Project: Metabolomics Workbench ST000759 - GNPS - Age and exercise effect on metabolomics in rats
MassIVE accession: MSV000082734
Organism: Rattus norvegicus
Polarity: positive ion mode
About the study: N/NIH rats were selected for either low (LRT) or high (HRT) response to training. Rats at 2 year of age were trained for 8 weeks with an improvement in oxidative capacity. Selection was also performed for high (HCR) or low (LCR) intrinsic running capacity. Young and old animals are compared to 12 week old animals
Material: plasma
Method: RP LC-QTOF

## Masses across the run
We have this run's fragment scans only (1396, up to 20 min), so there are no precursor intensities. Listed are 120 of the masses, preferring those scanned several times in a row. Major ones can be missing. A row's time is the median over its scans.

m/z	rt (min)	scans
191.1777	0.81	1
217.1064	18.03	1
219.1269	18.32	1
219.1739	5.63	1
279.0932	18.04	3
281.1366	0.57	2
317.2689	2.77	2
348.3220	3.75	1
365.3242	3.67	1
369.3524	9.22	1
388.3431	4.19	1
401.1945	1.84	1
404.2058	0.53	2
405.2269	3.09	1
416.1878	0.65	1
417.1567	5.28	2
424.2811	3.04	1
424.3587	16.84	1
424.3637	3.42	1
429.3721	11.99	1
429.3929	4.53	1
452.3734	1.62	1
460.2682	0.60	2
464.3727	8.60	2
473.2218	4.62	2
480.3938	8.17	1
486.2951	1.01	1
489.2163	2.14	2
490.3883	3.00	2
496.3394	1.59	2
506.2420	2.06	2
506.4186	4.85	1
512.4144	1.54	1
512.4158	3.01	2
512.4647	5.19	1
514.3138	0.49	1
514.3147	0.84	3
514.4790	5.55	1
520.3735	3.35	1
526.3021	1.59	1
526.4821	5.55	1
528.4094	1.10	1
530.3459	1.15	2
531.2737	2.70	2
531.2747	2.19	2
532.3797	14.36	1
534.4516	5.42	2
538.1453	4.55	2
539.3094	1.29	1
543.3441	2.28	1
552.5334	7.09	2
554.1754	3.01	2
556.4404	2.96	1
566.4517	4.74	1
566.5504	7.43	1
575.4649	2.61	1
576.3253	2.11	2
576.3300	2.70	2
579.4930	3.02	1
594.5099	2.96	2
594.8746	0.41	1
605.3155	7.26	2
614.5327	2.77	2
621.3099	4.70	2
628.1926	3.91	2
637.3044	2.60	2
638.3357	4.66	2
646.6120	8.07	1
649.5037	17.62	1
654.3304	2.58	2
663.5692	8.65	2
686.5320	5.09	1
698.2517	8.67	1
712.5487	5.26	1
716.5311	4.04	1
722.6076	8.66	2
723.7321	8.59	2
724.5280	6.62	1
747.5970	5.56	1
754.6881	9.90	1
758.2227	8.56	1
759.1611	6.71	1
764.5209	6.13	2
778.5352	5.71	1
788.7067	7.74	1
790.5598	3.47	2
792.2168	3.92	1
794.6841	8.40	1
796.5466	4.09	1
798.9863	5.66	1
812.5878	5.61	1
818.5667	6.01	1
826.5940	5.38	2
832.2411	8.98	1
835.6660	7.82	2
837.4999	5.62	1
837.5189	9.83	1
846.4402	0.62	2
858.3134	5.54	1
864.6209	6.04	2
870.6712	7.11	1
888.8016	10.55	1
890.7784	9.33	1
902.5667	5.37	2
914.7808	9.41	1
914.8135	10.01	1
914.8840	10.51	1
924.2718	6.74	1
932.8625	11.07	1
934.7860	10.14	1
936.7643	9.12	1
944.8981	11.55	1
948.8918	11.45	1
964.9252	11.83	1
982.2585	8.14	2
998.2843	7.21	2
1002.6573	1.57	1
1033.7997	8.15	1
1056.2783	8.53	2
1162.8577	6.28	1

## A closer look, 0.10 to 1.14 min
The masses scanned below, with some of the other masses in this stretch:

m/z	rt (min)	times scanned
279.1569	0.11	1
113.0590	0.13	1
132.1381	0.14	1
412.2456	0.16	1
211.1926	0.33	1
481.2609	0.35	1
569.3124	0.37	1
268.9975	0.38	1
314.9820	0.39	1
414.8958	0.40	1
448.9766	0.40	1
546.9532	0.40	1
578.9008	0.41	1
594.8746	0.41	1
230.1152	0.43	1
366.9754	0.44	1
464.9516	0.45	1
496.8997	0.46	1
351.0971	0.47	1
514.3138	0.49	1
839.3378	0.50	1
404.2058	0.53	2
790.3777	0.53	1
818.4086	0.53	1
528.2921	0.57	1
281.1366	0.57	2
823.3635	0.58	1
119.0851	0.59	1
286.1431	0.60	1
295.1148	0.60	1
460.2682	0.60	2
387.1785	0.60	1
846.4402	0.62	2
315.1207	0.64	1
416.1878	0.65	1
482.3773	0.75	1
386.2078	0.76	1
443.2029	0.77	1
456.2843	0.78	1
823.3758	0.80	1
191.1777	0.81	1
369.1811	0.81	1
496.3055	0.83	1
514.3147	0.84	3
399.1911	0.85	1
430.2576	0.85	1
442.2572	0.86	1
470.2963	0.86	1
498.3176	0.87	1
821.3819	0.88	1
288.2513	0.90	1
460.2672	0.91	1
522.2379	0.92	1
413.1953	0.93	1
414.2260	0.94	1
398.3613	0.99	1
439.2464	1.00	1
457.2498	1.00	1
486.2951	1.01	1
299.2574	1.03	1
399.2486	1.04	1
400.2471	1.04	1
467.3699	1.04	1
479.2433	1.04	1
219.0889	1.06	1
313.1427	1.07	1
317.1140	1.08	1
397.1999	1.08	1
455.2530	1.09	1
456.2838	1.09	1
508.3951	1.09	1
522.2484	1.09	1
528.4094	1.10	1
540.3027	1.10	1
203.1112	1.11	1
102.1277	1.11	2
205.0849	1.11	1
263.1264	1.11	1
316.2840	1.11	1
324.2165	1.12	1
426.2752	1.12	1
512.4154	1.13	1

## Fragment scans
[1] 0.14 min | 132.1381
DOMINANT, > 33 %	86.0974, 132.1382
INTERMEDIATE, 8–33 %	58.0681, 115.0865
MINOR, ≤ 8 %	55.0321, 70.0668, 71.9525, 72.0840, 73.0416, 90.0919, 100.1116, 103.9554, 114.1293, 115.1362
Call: Best ion formula, uncertain: C7H18NO+. This spectrum alone may not be enough to confirm it.
Peak formulas, by exact mass:
- m/z 86.0974 C5H12N+ (loss of C2H6O)
- m/z 90.0919 C4H12NO+ (loss of C3H6)
- m/z 100.1116 C6H14N+ (loss of CH4O)
- m/z 132.1382 precursor

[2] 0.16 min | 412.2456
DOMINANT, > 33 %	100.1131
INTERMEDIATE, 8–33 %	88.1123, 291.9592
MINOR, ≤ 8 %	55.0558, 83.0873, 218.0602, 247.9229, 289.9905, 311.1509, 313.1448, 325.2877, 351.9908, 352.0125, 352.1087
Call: Low-mass fragments fit 100.1131 C6H14N+, 88.1123 C5H14N+. Candidate ion formulas, none certain: C18H39NO7P+ 0.09; C25H34NO4+ 0.08. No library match.

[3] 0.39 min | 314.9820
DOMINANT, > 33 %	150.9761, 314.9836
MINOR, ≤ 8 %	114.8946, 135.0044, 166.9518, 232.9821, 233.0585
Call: Reads as inorganic or metal-containing ion.

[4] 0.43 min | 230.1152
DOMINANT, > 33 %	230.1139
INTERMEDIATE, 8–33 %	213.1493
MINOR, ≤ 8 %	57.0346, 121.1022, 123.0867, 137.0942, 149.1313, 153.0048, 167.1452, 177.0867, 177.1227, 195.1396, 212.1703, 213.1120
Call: Low-mass fragments fit 121.1022 C9H13+, 57.0346 C3H5O+. No formula scored well. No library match.

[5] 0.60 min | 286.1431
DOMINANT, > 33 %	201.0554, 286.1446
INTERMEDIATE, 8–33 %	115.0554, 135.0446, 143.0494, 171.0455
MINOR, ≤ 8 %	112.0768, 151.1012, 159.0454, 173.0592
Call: Putatively Piperine (C17H19NO3, [M+H]+): O=C(C=CC=Cc1ccc2c(c1)OCO2)N1CCCCC1.
Peak formulas, by exact mass:
- m/z 115.0554 C9H7+
- m/z 135.0446 C8H7O2+
- m/z 143.0494 C10H7O+
- m/z 159.0454 C10H7O2+
- m/z 171.0455 C11H7O2+
- m/z 173.0592 C11H9O2+ (*C=CC=Cc1ccc2c(c1)OCO2)
- m/z 201.0554 C12H9O3+ (*C(=O)C=CC=Cc1ccc2c(c1)OCO2)
- m/z 286.1446 precursor

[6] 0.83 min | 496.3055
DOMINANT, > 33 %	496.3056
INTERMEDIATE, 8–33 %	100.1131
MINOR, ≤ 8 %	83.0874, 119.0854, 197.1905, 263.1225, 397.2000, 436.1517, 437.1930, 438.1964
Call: Low-mass fragments fit 119.0854 C9H11+, 100.1131 C6H14N+. Candidate ion formulas, none certain: C30H42NO5+ 0.25. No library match.

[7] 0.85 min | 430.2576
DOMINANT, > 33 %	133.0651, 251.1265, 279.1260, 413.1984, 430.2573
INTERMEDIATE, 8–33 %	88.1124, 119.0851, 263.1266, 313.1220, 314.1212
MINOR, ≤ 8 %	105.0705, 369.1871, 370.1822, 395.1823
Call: Low-mass fragments fit 105.0705 C8H9+, 88.1124 C5H14N+. No formula scored well. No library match.

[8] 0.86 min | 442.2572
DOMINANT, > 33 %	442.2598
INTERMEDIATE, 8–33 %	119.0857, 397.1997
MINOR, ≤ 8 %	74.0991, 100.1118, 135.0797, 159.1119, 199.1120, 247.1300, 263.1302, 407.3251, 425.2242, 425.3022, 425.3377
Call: Best ion formula, uncertain: C26H36NO5+.
Peak formulas, by exact mass:
- m/z 100.1118 C6H14N+
- m/z 119.0857 C9H11+
- m/z 135.0797 C9H11O+
- m/z 199.1120 C14H15O+
- m/z 263.1302 C15H19O4+
- m/z 397.1997 C24H29O5+ (loss of C2H7N)
- m/z 442.2598 precursor

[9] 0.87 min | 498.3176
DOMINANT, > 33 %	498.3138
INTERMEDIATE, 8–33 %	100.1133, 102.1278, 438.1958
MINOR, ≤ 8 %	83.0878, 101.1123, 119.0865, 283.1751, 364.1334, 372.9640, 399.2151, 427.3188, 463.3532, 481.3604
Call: Low-mass fragments fit 119.0865 C9H11+, 102.1278 C6H16N+, 100.1133 C6H14N+. No formula scored well. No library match.

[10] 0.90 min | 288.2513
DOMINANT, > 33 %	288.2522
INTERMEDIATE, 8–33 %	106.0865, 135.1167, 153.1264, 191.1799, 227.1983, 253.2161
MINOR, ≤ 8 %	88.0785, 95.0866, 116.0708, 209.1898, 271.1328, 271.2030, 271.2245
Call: [M+H]+ of C16H33NO3; a weak lead is Lauryl diethanolamide, CCCCCCCCCCCC(=O)N(CCO)CCO or something close to it.
Peak formulas, by exact mass:
- m/z 95.0866 C7H11+
- m/z 106.0865 C4H12NO2+
- m/z 116.0708 C5H10NO2+
- m/z 135.1167 C10H15+
- m/z 191.1799 C14H23+
- m/z 209.1898 C14H25O+
- m/z 253.2161 C16H29O2+ (loss of H2O + NH3)
- m/z 288.2522 precursor

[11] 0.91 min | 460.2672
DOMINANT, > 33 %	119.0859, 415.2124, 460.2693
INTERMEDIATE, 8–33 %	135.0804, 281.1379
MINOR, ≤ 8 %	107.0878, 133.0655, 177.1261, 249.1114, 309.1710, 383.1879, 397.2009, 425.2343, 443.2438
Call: Best ion formula, uncertain: C26H38NO6+.
Peak formulas, by exact mass:
- m/z 119.0859 C9H11+
- m/z 133.0655 C9H9O+
- m/z 135.0804 C9H11O+
- m/z 281.1379 C15H21O5+
- m/z 309.1710 C17H25O5+
- m/z 415.2124 C24H31O6+ (loss of C2H7N)
- m/z 425.2343 C26H33O5+ (loss of H2O + NH3)
- m/z 443.2438 C26H35O6+ (loss of NH3)
- m/z 460.2693 precursor

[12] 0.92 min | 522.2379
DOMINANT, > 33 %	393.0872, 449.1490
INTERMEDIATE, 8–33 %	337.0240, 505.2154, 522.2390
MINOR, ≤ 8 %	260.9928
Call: Mass differences fit NH3 to 505.2154. No formula scored well. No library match.

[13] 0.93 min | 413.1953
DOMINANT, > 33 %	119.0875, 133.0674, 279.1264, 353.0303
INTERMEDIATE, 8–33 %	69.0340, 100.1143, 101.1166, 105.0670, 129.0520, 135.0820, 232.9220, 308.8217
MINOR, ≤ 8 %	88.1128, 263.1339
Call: Best ion formula, uncertain: C24H29O6+. A better scan would help confirm this.

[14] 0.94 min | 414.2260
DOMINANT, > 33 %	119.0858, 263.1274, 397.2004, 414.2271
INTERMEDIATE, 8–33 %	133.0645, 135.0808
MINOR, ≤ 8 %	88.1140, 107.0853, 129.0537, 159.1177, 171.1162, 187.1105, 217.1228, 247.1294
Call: The ion is C24H32NO5+.
Peak formulas, by exact mass:
- m/z 107.0853 C8H11+
- m/z 119.0858 C9H11+
- m/z 133.0645 C9H9O+
- m/z 135.0808 C9H11O+
- m/z 217.1228 C14H17O2+
- m/z 263.1274 C15H19O4+
- m/z 397.2004 C24H29O5+ (loss of NH3)
- m/z 414.2271 precursor

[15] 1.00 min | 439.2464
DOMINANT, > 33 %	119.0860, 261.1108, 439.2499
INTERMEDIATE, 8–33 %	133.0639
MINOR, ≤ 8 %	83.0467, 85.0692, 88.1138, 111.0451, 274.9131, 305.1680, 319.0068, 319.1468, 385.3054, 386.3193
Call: Low-mass fragments fit 119.0860 C9H11+, 111.0451 C6H7O2+. No formula scored well. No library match.

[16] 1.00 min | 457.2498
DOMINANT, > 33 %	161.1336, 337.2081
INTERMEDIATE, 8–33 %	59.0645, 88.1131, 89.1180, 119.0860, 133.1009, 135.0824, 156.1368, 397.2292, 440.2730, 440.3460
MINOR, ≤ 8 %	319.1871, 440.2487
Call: Mass differences fit C2H4O2 to 397.2292. Low-mass fragments fit 161.1336 C12H17+, 133.1009 C10H13+, 119.0860 C9H11+, 88.1131 C5H14N+. No formula scored well. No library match.

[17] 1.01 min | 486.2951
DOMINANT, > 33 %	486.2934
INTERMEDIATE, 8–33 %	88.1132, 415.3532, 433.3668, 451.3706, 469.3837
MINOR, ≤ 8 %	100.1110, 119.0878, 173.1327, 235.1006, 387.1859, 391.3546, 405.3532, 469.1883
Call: Low-mass fragments fit 173.1327 C13H17+, 88.1132 C5H14N+. No formula scored well. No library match.

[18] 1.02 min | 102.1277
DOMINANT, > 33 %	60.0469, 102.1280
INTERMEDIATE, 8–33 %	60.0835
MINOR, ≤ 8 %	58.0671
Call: Best ion formula, uncertain: C6H16N+.

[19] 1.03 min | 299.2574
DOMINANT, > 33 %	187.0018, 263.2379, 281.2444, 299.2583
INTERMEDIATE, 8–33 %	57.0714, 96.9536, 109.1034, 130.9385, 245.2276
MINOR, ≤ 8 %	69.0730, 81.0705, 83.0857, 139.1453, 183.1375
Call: The ion is C18H35O3+. A better scan would help confirm this.

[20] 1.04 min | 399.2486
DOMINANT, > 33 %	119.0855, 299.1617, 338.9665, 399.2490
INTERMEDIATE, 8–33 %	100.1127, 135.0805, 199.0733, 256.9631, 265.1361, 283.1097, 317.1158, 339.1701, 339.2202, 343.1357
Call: Best ion formula, uncertain: C18H40O7P+. A better scan would help confirm this.

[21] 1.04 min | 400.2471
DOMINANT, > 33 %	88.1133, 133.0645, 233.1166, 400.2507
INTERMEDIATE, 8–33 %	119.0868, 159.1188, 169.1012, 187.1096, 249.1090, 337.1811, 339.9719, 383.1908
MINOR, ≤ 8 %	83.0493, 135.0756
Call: Low-mass fragments fit 169.1012 C13H13+, 119.0868 C9H11+, 88.1133 C5H14N+. No formula scored well. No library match.

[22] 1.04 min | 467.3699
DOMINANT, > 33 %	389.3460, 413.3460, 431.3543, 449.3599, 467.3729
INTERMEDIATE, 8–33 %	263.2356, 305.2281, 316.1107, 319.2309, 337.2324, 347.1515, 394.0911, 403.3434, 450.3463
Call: Mass differences fit NH3 to 450.3463, H2O to 449.3599. No formula scored well. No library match.

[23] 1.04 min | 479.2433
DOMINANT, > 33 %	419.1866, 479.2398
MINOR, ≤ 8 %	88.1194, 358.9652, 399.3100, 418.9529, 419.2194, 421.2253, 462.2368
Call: Best ion formula, uncertain: C27H36NaO6+.
Peak formulas, by exact mass:
- m/z 419.1866 C24H28NaO5+ (loss of C3H8O)
- m/z 419.2194 C25H32NaO4+ (loss of C2H4O2)
- m/z 479.2398 precursor

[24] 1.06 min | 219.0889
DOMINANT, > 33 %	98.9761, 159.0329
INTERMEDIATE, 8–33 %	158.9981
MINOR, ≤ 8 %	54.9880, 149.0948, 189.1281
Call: Reads as metal adduct ion.

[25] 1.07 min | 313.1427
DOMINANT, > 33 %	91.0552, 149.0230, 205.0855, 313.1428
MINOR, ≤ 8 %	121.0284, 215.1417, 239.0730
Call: [M+H]+ of C19H20O4; probably Benzyl butyl phthalate, CCCCOC(=O)c1ccccc1C(=O)OCc1ccccc1 or a near isomer. Class: Benzene and substituted derivatives.
Ranked candidates for C19H20O4 [M+H]+:
- Benzyl butyl phthalate, CCCCOC(=O)c1ccccc1C(=O)OCc1ccccc1: 45%
- something else: 55%
Peak formulas, by exact mass:
- m/z 91.0552 C7H7+
- m/z 149.0230 C8H5O3+
- m/z 205.0855 C12H13O3+
- m/z 313.1428 precursor

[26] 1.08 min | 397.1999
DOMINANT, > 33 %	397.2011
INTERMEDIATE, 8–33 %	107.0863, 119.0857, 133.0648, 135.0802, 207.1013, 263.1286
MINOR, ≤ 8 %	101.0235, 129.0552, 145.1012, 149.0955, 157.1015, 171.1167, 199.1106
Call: Best ion formula, uncertain: C24H29O5+.
Ranked candidates for C24H30O6 [M+H-H2O]+:
- Dimethyldibenzylidene sorbitol, Cc1ccc(C2OC3COC(c4ccc(C)c(C)c4)OC3C(C(O)CO)O2)cc1C: 10%
- Cc1cc(C)cc(C2OC3COC(c4cc(C)cc(C)c4)OC3C(C(O)CO)O2)c1: 3%
- something else: 87%
Peak formulas, by exact mass:
- m/z 101.0235 C4H5O3+
- m/z 107.0863 C8H11+
- m/z 119.0857 C9H11+
- m/z 129.0552 C6H9O3+
- m/z 133.0648 C9H9O+
- m/z 135.0802 C9H11O+
- m/z 145.1012 C11H13+
- m/z 149.0955 C10H13O+
- m/z 157.1015 C12H13+
- m/z 171.1167 C13H15+
- m/z 207.1013 C12H15O3+
- m/z 263.1286 C15H19O4+
- m/z 397.2011 precursor

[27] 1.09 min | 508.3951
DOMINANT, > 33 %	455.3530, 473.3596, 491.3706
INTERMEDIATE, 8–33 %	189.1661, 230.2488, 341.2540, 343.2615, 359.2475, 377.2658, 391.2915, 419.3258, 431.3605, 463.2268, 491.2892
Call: Mass differences fit NH3 to 491.3706, H2O + NH3 to 473.3596. No formula scored well. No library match.

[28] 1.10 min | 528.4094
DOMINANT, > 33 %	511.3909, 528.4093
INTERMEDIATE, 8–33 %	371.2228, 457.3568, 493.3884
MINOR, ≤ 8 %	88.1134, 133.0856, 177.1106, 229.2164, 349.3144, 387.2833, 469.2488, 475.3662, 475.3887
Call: Best ion formula, uncertain: C26H58NO9+.

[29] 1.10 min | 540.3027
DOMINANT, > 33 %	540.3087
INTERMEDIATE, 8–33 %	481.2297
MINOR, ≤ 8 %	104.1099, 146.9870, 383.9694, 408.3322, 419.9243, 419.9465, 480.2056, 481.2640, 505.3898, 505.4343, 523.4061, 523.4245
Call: Mass differences fit C3H9N to 481.2297. No formula scored well. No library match.

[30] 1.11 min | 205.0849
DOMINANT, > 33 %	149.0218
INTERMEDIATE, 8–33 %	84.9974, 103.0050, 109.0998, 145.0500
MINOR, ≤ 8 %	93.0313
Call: The ion is C12H13O3+. A better scan would help confirm this. Much of the strong signal is not assigned to this ion.

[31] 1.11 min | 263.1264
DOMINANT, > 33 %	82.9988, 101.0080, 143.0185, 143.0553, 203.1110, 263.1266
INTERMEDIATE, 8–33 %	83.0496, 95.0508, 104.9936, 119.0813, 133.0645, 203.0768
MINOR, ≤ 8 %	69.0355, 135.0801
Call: Best ion formula, uncertain: C15H19O4+. This spectrum alone may not be enough to confirm it. Much of the strong signal is not assigned to this ion.

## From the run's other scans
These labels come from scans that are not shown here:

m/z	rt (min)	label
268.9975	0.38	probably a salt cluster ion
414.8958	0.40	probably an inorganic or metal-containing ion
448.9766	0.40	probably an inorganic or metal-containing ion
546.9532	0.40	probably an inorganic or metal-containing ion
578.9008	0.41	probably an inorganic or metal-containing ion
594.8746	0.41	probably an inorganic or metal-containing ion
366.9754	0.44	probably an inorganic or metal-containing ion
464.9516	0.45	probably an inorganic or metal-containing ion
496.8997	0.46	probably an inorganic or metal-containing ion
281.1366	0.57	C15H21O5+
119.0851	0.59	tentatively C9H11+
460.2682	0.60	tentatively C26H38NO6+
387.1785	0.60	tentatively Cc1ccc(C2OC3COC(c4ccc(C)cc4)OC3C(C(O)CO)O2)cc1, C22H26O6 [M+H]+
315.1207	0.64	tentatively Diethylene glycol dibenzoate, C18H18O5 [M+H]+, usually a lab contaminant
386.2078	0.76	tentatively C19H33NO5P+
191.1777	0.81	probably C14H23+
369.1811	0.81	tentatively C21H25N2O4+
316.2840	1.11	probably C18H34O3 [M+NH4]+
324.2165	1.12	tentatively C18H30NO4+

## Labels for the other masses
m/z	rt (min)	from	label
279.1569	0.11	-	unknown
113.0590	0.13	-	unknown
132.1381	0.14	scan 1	tentatively C7H18NO+
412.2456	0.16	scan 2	unknown
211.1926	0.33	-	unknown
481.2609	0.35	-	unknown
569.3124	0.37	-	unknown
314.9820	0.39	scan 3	probably an inorganic or metal-containing ion
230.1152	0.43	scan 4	unknown
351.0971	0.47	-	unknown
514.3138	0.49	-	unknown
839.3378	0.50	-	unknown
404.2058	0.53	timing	probably [M+NH4]+ of the molecule that gives 387.1785 (C22H26O6)
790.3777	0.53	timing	probably [2M+NH4]+ of the molecule that gives 387.1785 (C22H26O6)
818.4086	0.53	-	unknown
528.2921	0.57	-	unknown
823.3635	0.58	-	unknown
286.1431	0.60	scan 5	putatively Piperine, C17H19NO3 [M+H]+
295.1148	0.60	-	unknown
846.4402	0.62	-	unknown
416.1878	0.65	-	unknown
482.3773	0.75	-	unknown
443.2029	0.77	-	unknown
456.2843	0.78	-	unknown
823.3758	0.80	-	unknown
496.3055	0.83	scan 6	unknown
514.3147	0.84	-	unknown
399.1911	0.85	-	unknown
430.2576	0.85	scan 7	unknown
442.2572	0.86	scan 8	tentatively C26H36NO5+
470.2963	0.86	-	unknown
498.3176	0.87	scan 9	unknown
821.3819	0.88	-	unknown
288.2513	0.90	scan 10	tentatively Lauryl diethanolamide or an isomer, C16H33NO3 [M+H]+, usually a lab contaminant
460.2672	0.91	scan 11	tentatively C26H38NO6+
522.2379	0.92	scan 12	unknown
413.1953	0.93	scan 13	tentatively C24H29O6+
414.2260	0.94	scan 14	C24H32NO5+
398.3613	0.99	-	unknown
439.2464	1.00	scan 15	unknown
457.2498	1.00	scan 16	unknown
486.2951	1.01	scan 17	unknown
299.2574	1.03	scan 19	probably C18H35O3+
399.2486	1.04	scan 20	tentatively C18H40O7P+
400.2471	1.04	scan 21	unknown
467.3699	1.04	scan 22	unknown
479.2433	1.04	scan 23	tentatively C27H36NaO6+
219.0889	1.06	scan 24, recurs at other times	probably a metal adduct ion (perhaps background, or a peak's tail)
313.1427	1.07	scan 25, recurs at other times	likely Benzyl butyl phthalate or an isomer, C19H20O4 [M+H]+, usually a lab contaminant (perhaps background, or a peak's tail)
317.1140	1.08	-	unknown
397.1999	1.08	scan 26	tentatively C24H29O5+
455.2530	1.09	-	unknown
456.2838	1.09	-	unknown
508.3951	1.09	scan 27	unknown
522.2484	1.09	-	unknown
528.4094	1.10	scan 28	tentatively C26H58NO9+
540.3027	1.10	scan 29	unknown
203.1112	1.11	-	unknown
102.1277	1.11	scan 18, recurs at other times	tentatively C6H16N+ (perhaps background, or a peak's tail)
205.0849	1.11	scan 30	probably C12H13O3+ (the spectrum may be mixed)
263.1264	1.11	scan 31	tentatively C15H19O4+ (the spectrum may be mixed)
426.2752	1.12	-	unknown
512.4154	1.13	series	likely a PEG-type polymer or detergent, in a series with steps of C2H4O

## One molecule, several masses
- At 0.60 min, 3 masses probably come from one molecule, tentatively Cc1ccc(C2OC3COC(c4ccc(C)cc4)OC3C(C(O)CO)O2)cc1 (C22H26O6): 387.1785 [M+H]+, 404.2058 [M+NH4]+ and 790.3777 [2M+NH4]+.